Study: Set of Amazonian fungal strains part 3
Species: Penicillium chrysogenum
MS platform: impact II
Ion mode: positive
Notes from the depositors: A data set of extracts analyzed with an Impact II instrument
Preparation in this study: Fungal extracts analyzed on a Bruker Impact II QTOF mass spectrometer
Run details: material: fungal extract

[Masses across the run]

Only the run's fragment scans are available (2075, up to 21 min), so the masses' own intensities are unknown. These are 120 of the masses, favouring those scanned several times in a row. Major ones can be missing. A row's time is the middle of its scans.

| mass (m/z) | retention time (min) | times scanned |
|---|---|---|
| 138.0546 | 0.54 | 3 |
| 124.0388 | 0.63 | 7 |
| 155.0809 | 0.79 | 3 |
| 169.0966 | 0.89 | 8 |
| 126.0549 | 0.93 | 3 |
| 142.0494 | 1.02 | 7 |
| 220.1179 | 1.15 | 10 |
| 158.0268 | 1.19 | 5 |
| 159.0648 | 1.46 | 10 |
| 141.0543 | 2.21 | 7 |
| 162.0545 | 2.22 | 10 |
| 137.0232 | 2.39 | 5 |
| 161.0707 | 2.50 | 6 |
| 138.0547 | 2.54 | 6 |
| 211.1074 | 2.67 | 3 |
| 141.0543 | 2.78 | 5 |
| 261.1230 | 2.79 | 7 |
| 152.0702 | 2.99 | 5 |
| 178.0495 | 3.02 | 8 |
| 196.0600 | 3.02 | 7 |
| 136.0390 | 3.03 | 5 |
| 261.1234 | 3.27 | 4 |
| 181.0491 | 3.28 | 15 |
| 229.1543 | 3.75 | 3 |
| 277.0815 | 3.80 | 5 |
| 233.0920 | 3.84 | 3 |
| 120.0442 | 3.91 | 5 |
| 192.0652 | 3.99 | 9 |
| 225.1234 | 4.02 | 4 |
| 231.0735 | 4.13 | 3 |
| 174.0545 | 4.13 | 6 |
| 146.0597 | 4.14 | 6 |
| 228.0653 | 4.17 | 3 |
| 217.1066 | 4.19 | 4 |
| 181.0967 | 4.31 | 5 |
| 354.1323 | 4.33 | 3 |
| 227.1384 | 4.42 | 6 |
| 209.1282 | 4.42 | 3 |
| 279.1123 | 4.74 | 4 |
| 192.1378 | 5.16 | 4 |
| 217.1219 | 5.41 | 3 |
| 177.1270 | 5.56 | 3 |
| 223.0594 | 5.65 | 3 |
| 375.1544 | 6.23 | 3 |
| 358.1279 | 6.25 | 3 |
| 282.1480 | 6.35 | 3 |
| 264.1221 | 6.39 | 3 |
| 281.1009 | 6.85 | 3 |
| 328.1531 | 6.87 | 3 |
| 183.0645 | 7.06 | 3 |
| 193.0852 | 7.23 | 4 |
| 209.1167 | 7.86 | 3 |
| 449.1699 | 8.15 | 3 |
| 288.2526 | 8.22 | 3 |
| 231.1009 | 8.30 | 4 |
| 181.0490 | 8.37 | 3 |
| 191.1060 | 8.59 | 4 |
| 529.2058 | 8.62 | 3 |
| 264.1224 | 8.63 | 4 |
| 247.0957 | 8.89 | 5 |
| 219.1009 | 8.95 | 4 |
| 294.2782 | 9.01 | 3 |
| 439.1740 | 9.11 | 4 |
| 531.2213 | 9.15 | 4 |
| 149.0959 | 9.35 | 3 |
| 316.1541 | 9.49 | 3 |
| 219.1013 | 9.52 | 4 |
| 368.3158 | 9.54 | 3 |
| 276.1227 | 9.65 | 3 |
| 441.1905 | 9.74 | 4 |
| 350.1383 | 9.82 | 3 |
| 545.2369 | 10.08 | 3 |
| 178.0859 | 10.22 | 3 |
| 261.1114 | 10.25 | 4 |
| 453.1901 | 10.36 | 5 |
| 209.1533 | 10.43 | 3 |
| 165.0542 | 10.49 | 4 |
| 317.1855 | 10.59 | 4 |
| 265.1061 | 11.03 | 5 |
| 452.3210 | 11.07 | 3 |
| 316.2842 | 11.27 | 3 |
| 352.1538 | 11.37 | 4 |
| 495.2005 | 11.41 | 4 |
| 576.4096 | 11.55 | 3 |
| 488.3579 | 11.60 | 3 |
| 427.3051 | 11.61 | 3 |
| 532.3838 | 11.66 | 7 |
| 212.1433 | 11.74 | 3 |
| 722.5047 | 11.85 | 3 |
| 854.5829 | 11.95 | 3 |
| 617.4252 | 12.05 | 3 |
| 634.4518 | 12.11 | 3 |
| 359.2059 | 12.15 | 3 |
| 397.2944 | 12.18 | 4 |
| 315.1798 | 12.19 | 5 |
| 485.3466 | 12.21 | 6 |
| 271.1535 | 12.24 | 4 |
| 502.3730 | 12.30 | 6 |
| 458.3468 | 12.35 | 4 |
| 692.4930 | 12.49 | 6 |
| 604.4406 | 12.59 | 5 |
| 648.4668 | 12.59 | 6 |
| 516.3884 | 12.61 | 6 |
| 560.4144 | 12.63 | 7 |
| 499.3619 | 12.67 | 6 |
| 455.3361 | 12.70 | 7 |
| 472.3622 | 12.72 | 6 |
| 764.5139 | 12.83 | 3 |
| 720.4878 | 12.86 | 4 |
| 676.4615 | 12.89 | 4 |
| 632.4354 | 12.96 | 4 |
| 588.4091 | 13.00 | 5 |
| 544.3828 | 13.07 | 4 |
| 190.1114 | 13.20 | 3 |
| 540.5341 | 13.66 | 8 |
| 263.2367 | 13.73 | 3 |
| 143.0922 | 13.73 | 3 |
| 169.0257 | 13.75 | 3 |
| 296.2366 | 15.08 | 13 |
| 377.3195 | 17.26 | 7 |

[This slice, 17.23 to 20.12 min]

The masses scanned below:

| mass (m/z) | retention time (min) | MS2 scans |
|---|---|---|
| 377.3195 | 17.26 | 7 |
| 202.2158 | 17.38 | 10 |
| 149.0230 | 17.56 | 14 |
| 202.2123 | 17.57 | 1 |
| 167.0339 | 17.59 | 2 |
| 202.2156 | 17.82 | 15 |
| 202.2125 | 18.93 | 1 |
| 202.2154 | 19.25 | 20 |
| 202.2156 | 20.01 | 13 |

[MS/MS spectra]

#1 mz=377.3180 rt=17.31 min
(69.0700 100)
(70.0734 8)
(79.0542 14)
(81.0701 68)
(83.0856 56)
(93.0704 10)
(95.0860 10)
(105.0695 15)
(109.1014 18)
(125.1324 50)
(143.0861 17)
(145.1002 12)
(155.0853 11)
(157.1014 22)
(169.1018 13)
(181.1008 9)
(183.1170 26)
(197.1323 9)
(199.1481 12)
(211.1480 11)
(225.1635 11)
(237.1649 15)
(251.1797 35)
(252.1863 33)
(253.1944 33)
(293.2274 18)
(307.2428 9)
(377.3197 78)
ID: Ion formula C28H41+; adduct and structure open. (p = 1.00) Class: Steroids and steroid derivatives.

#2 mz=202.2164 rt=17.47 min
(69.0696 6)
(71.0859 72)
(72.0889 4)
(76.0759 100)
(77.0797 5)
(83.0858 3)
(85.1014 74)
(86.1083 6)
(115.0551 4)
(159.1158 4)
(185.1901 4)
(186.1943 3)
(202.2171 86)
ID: C12H28NO+; most likely C12H27NO as [M+H]+. No structure assigned. (p = 0.98)

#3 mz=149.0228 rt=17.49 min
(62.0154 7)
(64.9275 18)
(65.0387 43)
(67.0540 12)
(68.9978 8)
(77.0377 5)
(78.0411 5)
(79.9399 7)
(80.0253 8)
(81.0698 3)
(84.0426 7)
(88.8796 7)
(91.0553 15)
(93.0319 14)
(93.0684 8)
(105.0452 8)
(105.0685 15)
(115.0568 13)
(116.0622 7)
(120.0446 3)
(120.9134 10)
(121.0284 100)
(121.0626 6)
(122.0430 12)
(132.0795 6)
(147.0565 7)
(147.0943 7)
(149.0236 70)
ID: Ion formula C8H5O3+; adduct and structure open. (p = 1.00)

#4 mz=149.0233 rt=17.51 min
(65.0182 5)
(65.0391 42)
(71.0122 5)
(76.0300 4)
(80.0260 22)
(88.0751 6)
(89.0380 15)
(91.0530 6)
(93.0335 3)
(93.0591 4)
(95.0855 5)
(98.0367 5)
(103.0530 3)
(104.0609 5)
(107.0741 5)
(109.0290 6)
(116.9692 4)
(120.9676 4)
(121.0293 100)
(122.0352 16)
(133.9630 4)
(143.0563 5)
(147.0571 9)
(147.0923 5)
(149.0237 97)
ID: Ion formula C8H5O3+; adduct and structure open. (p = 0.99)

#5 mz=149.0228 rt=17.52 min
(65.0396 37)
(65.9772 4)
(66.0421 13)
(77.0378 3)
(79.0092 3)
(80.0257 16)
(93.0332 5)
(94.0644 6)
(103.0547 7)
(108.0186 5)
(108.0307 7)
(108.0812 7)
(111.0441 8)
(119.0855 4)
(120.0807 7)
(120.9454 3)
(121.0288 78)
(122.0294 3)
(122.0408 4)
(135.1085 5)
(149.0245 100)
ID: Ion formula C8H5O3+; adduct and structure open. (p = 1.00)

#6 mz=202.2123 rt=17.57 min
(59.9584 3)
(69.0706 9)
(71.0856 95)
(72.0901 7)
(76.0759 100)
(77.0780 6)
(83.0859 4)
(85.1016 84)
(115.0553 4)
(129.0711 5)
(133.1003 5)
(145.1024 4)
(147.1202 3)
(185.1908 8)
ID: No confident match or formula.

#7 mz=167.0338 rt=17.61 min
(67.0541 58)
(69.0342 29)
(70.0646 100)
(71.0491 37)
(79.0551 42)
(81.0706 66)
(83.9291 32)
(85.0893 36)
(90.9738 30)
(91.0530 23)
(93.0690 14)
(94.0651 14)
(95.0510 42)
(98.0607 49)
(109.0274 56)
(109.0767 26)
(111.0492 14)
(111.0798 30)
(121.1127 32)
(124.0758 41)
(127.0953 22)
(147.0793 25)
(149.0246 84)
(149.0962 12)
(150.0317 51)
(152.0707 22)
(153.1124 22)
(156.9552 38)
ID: Mass differences fit H2O to 149.0246. By mass alone: 79.0551 C6H7+, 69.0342 C4H5O+.

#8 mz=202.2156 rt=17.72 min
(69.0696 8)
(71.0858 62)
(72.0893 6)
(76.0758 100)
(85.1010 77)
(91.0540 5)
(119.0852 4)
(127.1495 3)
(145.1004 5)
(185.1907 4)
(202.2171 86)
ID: C12H28NO+; most likely C12H27NO as [M+H]+. No structure assigned. (p = 0.98)

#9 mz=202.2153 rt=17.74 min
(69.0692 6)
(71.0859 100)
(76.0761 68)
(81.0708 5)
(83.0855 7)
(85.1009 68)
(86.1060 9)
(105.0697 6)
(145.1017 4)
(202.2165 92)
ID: C12H28NO+; most likely C12H27NO as [M+H]+. No structure assigned. (p = 0.97)

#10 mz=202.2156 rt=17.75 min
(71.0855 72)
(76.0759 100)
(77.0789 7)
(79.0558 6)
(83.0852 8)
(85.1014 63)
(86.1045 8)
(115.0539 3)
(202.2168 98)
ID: C12H28NO+; most likely C12H27NO as [M+H]+. No structure assigned. (p = 0.98)

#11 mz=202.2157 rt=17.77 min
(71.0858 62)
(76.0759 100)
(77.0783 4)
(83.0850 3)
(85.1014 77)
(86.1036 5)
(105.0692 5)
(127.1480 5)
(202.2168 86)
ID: C12H28NO+; most likely C12H27NO as [M+H]+. No structure assigned. (p = 0.98)

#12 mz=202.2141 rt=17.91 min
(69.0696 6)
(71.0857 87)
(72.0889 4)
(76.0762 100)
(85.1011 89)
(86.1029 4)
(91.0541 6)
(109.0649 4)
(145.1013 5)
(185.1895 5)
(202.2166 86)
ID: C12H28NO+; most likely C12H27NO as [M+H]+. No structure assigned. (p = 0.87)

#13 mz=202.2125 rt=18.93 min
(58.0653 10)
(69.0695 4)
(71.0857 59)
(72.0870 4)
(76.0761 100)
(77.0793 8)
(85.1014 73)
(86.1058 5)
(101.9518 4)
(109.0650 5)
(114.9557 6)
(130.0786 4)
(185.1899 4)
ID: No confident match or formula.

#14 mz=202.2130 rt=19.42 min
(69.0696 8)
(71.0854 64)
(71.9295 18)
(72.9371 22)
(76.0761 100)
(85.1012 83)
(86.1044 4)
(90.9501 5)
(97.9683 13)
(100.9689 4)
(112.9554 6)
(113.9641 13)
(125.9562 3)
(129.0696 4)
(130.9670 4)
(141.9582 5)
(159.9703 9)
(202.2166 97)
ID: Unknown.

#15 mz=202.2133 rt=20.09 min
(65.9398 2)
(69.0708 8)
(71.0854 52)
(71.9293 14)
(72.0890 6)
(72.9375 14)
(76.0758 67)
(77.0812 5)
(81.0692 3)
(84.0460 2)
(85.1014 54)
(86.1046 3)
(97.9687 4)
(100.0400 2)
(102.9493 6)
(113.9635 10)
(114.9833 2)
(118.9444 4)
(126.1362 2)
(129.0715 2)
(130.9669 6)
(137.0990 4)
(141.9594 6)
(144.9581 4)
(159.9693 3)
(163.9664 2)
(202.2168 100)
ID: Not annotated.

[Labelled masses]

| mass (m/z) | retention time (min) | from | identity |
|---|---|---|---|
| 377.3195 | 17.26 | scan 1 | C28H41+ |
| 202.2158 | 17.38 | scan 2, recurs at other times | probably C12H27NO [M+H]+ (perhaps background, or a peak's tail) |
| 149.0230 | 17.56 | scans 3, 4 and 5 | C8H5O3+ |
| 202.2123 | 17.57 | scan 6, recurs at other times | unassigned (perhaps background, or a peak's tail) |
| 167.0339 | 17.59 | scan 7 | unassigned |
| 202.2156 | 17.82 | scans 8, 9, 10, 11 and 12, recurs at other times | probably C12H27NO [M+H]+ (perhaps background, or a peak's tail) |
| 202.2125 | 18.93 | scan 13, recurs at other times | unassigned (perhaps background, or a peak's tail) |
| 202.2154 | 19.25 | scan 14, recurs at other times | unassigned (perhaps background, or a peak's tail) |
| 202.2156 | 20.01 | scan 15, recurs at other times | unassigned (perhaps background, or a peak's tail) |